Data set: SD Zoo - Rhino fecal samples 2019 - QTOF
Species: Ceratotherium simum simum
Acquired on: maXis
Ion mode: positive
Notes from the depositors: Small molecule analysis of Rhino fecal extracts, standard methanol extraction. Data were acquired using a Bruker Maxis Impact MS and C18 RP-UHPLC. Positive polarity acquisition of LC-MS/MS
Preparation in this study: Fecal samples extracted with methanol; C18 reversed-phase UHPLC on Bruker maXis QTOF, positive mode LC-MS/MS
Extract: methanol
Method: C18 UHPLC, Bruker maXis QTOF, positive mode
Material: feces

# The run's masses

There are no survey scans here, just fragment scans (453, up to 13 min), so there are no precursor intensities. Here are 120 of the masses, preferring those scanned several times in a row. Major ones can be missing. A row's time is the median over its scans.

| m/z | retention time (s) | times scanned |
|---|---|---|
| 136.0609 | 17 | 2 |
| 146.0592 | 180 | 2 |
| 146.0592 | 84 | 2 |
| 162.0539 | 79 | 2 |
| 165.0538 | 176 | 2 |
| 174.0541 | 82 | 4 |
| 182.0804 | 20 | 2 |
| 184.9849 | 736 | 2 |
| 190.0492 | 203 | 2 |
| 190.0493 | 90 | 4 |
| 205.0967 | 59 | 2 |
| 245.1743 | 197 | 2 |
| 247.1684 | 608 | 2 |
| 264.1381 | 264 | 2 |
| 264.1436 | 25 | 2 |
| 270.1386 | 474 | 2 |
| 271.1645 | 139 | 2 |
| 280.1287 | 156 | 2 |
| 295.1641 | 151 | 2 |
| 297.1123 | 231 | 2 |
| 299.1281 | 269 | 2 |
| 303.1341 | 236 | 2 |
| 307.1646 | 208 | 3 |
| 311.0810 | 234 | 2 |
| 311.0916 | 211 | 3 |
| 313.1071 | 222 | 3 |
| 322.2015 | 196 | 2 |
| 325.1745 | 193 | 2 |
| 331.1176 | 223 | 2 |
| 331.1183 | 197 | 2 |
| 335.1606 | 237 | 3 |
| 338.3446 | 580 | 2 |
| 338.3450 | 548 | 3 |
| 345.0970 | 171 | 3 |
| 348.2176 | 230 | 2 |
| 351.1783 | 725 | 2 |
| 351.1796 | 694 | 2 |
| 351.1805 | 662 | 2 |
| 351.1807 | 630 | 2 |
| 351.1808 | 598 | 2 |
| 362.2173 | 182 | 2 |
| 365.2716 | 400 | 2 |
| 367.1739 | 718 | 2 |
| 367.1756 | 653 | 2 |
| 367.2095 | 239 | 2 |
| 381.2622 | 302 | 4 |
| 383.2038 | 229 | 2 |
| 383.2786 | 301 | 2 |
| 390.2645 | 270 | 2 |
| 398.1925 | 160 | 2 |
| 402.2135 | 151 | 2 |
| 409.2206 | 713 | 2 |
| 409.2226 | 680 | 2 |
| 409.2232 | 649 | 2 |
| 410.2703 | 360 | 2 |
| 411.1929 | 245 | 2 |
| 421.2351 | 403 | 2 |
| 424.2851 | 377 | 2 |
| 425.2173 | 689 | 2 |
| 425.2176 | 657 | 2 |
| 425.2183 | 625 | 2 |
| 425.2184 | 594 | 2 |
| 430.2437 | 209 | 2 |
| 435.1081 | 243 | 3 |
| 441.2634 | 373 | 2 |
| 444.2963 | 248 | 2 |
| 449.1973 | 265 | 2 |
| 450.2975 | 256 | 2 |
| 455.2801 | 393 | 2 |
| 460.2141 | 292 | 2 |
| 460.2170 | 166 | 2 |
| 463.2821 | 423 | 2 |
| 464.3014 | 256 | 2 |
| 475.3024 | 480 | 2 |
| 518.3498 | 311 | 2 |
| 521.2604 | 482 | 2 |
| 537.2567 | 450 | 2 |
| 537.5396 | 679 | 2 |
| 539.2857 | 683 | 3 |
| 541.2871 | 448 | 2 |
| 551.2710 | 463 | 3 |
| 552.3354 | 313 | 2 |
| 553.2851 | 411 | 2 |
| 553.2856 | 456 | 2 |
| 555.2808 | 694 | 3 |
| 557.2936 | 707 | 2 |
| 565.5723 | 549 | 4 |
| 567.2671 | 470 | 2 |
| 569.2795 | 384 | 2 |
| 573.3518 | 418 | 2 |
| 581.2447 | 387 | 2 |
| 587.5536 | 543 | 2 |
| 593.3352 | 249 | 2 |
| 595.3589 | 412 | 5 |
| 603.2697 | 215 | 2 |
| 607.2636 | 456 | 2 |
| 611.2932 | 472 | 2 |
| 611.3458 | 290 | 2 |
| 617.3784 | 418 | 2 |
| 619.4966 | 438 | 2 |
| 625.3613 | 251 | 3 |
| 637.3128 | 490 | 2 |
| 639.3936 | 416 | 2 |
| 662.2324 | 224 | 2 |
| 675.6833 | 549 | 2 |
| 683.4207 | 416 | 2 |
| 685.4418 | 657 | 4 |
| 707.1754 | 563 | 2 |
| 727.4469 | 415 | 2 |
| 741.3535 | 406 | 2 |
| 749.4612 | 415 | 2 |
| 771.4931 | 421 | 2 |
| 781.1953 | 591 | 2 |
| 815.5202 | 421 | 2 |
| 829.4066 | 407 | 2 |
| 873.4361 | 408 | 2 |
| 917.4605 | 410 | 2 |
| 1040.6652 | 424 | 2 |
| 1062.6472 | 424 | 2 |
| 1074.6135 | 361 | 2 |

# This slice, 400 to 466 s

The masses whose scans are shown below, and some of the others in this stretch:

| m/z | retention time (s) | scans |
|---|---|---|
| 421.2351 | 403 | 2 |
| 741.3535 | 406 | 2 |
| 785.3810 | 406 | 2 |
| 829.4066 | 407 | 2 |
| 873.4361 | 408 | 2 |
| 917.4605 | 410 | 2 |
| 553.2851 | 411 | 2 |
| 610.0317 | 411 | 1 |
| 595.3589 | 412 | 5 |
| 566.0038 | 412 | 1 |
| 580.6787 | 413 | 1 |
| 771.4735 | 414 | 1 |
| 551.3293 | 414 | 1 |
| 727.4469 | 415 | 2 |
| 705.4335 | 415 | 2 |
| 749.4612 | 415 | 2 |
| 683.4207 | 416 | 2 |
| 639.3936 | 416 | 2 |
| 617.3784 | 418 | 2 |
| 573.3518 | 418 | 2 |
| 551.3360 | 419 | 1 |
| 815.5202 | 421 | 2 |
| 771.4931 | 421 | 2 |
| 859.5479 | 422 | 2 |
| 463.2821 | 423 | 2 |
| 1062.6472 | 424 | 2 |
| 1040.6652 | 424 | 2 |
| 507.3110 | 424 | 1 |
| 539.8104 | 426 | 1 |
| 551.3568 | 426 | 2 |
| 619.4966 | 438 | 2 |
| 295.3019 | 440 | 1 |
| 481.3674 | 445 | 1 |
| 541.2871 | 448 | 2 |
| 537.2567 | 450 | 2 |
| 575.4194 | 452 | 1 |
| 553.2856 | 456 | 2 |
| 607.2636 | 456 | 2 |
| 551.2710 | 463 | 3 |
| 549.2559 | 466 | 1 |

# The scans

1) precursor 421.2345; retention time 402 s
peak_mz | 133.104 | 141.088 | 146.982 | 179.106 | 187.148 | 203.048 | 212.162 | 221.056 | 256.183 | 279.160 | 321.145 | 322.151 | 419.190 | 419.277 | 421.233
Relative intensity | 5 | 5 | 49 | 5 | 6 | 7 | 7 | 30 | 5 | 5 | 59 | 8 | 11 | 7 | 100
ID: [M+Na]+ of C18H39O7P. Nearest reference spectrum Tri(butoxyethyl)phosphate, CCCCOCCOP(=O)(OCCOCCCC)OCCOCCCC; the fit is partial, so an isomer is as likely. Compound class: Organic phosphoric acids and derivatives.
Annotated peaks:
  141.088 = C6H14NaO2+
  321.145 = C12H27NaO6P+
  421.233 = C18H39NaO7P+ precursor

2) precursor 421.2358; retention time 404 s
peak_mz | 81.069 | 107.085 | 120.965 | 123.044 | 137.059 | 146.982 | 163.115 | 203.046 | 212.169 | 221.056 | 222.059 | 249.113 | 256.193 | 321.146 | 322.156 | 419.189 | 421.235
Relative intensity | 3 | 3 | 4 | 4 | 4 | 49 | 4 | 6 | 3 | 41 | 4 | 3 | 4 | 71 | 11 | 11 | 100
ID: Ion formula C18H39NaO7P+; adduct and structure open.

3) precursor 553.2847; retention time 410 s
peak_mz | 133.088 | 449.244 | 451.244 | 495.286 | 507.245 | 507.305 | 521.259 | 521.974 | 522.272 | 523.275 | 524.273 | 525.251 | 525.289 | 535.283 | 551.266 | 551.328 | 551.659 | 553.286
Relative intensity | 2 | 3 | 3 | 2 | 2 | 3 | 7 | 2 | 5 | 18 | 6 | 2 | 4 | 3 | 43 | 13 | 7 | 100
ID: Mass differences fit CH2O to 523.275, CH4O to 521.259. No formula scored well. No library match.

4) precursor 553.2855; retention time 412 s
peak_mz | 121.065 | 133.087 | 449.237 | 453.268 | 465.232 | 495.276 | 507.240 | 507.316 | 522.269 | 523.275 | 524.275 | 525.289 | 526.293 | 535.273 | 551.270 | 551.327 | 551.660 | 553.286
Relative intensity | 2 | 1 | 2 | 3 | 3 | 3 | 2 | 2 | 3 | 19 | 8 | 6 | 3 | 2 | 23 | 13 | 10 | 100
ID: Mass differences fit H2O to 535.273, CO to 525.289, CH2O to 523.275. No formula scored well. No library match.

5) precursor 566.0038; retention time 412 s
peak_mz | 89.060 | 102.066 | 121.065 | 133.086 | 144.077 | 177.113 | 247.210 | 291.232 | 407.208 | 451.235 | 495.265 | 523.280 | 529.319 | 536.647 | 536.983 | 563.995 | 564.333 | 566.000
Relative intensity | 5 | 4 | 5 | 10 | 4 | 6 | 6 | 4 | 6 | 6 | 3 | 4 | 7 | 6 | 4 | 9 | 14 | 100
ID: By mass alone: 89.060 C4H9O2+. No formula scored well. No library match.

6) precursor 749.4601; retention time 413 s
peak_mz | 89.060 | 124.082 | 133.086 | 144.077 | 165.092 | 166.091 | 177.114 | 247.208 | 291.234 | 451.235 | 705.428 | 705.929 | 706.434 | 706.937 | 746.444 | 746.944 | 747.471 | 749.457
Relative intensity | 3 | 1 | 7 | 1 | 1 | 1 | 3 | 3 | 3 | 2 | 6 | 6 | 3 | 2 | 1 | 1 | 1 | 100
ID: Tentative composition C34H69O17+. This scan alone may not settle the call.

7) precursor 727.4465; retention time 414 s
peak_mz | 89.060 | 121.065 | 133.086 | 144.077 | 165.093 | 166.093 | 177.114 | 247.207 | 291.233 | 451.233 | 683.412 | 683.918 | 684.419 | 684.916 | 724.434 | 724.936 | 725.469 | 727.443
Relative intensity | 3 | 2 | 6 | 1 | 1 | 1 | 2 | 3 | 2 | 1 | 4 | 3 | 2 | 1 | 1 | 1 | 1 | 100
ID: By mass alone: 89.060 C4H9O2+. No formula scored well. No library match.

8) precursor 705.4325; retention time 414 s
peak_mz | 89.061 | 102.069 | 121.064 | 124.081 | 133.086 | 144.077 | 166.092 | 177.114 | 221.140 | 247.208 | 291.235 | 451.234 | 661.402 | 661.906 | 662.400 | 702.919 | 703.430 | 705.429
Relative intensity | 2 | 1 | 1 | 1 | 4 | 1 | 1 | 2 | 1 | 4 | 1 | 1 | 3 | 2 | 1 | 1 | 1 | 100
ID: Tentative composition C32H65O16+. This scan alone may not settle the call.

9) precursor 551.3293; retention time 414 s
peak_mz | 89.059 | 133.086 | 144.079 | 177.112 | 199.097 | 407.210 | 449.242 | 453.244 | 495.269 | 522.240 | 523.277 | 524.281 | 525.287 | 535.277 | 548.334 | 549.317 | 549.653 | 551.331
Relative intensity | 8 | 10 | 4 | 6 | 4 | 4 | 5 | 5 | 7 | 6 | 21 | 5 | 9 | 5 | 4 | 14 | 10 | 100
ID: Mass differences fit C4H8 to 495.269. By mass alone: 89.059 C4H9O2+. No formula scored well. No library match.

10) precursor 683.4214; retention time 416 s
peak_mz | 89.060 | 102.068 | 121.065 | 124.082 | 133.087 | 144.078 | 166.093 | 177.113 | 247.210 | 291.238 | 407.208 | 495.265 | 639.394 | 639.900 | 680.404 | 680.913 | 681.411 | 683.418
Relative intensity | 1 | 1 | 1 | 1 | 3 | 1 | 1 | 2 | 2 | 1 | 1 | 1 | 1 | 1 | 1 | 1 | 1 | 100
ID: By mass alone: 89.060 C4H9O2+. No formula scored well. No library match.

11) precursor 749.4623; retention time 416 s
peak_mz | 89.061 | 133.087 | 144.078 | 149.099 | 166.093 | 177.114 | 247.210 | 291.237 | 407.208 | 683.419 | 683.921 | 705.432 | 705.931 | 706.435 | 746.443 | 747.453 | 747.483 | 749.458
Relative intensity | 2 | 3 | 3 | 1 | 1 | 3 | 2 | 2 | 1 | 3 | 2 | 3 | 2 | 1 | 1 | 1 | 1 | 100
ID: By mass alone: 89.061 C4H9O2+. No formula scored well. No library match.

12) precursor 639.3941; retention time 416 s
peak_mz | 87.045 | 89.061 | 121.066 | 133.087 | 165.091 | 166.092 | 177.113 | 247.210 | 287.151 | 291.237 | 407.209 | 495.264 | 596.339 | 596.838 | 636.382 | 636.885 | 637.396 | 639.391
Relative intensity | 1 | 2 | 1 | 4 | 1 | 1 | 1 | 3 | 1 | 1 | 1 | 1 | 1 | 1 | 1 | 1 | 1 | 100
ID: By mass alone: 89.061 C4H9O2+, 87.045 C4H7O2+. No formula scored well. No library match.

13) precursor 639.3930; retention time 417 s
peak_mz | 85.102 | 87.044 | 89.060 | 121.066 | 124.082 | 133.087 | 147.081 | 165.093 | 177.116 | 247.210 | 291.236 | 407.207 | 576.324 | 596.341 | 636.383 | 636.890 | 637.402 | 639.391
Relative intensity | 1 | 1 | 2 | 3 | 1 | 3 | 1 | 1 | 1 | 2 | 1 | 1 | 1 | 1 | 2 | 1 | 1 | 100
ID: By mass alone: 89.060 C4H9O2+, 87.044 C4H7O2+, 85.102 C6H13+. No formula scored well. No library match.

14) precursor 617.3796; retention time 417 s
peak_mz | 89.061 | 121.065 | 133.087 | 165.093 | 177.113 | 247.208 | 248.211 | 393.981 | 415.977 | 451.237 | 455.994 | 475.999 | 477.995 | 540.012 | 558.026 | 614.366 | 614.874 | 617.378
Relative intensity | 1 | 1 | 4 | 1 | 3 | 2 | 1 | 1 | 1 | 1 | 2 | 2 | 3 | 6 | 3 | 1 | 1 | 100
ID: By mass alone: 89.061 C4H9O2+. No formula scored well. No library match.

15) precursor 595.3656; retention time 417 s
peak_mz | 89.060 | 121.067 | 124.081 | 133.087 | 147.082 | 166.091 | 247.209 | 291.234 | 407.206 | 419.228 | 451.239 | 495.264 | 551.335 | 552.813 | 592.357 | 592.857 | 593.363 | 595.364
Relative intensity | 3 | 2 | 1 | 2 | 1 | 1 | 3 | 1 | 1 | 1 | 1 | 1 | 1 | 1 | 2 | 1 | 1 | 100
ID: By mass alone: 89.060 C4H9O2+. No formula scored well. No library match.

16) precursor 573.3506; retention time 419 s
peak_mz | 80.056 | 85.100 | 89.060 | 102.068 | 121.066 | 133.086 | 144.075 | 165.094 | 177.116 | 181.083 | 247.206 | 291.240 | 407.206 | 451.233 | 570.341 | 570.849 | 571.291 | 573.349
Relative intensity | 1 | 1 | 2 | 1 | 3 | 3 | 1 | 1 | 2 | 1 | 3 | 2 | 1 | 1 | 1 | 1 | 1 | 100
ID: By mass alone: 89.060 C4H9O2+, 85.100 C6H13+. No formula scored well. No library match.

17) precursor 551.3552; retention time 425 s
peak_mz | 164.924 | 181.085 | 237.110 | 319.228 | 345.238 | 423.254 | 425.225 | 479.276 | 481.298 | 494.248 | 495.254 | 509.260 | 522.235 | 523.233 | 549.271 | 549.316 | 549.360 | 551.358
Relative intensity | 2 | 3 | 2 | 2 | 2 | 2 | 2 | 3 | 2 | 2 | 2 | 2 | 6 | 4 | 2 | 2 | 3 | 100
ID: Ion formula C29H52NaO8+; adduct and structure open. This scan alone may not settle the call.

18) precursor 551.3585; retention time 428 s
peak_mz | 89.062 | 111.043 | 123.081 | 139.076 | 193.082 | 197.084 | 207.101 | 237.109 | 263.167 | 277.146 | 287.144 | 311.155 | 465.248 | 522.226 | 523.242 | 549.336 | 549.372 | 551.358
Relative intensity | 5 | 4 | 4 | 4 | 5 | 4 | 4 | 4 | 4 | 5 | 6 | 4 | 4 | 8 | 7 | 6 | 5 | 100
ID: Tentative composition C29H52NaO8+. This scan alone may not settle the call.

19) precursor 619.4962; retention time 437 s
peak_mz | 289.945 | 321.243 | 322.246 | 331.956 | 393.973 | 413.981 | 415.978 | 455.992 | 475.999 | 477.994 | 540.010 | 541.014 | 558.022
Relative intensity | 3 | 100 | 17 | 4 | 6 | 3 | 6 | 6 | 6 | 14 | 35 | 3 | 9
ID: Tentative composition C36H68NaO6+. This scan alone may not settle the call. Estimated probability 0.83.
Annotated peaks:
  321.243 = C20H33O3+

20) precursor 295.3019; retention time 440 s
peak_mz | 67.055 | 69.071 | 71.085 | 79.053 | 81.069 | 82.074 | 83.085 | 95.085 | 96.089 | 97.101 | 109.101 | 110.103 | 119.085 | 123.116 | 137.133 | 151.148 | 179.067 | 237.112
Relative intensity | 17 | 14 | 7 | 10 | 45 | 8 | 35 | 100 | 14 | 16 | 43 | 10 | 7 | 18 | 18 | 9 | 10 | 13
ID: Ion formula C20H39O+; adduct and structure open. Estimated probability 0.99.
Annotated peaks:
  67.055 = C5H7+
  69.071 = C5H9+
  71.085 = C5H11+
  79.053 = C6H7+
  81.069 = C6H9+
  83.085 = C6H11+
  95.085 = C7H11+
  97.101 = C7H13+
  109.101 = C8H13+
  123.116 = C9H15+
  137.133 = C10H17+
  151.148 = C11H19+

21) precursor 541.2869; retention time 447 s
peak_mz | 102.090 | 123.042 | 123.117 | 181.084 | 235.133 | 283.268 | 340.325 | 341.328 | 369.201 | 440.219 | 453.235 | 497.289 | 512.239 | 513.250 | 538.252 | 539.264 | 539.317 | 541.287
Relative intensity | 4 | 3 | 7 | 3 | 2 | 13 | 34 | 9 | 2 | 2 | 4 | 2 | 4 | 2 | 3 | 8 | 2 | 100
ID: By mass alone: 123.117 C9H15+. No formula scored well. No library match.

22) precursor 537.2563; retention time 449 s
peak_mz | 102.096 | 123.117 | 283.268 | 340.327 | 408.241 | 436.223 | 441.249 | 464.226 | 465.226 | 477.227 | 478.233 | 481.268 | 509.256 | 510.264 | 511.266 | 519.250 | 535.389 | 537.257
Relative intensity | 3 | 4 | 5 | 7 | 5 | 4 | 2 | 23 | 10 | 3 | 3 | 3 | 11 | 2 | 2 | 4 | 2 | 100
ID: Mass differences fit CO to 509.256. By mass alone: 123.117 C9H15+. No formula scored well. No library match.

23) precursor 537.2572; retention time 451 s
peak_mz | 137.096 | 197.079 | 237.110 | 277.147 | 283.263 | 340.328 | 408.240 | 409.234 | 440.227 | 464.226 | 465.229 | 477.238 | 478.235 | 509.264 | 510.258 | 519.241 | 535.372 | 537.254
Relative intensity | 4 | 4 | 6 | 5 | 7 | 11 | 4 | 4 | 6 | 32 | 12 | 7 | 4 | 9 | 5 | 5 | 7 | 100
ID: Mass differences fit H2O to 519.241, CO to 509.264, C2H4O2 to 477.238. No formula scored well. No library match.

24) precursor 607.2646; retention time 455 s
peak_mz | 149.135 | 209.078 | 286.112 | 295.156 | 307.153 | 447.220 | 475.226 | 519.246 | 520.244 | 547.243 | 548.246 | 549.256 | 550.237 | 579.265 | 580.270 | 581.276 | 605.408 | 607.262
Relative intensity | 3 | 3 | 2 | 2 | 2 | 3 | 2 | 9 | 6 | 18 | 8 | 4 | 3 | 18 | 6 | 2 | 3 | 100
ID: Mass differences fit CO to 579.265, C2H4O2 to 547.243. No formula scored well. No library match.

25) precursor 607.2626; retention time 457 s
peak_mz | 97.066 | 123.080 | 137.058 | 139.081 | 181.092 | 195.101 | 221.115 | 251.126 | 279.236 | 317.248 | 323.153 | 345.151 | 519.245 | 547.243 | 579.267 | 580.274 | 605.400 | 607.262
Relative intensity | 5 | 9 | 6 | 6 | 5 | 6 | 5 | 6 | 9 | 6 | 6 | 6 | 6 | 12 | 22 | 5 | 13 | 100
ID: Mass differences fit CO to 579.267, C2H4O2 to 547.243. No formula scored well. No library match.

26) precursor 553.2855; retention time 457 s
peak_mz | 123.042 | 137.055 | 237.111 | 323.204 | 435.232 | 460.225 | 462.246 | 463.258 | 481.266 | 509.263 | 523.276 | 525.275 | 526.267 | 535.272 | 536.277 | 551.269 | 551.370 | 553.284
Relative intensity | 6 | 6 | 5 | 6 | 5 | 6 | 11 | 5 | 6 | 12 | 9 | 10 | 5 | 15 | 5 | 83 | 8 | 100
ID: Mass differences fit H2O to 535.272, CH2O to 523.276. Formula candidates: C26H41N4O9+, score 0.19. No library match.

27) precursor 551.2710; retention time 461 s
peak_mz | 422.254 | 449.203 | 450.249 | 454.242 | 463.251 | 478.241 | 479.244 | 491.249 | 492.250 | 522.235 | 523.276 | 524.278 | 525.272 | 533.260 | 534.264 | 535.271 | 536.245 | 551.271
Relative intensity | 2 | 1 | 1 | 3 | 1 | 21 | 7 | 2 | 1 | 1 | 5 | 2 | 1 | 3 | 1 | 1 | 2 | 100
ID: Mass differences fit H2O to 533.260, CO to 523.276. Formula candidates: C31H39N2O7+, score 0.30. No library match.

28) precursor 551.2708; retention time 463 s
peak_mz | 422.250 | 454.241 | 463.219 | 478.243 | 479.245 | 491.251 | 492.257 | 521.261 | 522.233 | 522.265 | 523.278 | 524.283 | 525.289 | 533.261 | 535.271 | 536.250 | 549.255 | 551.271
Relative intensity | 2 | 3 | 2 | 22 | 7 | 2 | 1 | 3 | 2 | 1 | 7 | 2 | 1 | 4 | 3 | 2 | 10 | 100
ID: Mass differences fit H2O to 533.261, CO to 523.278, CH2O to 521.261. Formula candidates: C31H39N2O7+, score 0.31. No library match.

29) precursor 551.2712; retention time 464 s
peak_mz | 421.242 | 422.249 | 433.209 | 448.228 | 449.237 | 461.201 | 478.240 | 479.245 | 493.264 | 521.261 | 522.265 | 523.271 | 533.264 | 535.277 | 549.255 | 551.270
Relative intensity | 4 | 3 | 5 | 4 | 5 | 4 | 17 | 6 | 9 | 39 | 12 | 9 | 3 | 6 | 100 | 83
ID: Mass differences fit CH2O to 521.261. Formula candidates: C31H39N2O7+, score 0.11. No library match.

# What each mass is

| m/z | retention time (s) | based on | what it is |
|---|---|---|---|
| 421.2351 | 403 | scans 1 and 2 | tentatively Tri(butoxyethyl)phosphate or an isomer, C18H39O7P [M+Na]+, usually a lab contaminant |
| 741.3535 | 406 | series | probably a PEG-type polymer or detergent, one of a series with steps of C2H4O |
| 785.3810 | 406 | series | probably a PEG-type polymer or detergent, one of a series with steps of C2H4O |
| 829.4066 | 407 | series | probably a PEG-type polymer or detergent, one of a series with steps of C2H4O |
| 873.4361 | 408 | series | probably a PEG-type polymer or detergent, one of a series with steps of C2H4O |
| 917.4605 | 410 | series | probably a PEG-type polymer or detergent, one of a series with steps of C2H4O |
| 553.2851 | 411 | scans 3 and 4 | no label |
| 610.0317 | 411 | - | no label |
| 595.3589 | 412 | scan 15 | no label |
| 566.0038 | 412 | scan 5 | no label |
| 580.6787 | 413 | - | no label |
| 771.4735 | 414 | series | probably a PEG-type polymer or detergent, one of a series with steps of C2H4O |
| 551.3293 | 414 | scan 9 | no label |
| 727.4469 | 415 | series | probably a PEG-type polymer or detergent, one of a series with steps of C2H4O |
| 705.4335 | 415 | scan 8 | tentatively C32H65O16+, in a PEG-type series, so probably a contaminant |
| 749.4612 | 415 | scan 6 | tentatively C34H69O17+, in a PEG-type series, so probably a contaminant |
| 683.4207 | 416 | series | probably a PEG-type polymer or detergent, one of a series with steps of C2H4O |
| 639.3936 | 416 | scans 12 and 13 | no label |
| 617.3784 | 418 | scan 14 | no label |
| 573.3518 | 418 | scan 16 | no label |
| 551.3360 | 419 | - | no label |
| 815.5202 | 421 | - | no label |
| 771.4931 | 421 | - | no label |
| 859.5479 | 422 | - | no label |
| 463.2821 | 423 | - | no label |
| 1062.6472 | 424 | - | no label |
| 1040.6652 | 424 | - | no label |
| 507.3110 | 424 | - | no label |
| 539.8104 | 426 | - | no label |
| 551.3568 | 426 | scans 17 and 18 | probably C29H52NaO8+ |
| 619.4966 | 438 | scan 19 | tentatively C36H68NaO6+ |
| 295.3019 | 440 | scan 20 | C20H39O+ |
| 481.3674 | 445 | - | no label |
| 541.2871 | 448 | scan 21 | no label |
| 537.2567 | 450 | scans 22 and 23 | no label |
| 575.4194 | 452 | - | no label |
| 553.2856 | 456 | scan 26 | no label |
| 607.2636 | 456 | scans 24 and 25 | no label |
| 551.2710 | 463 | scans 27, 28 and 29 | no label |
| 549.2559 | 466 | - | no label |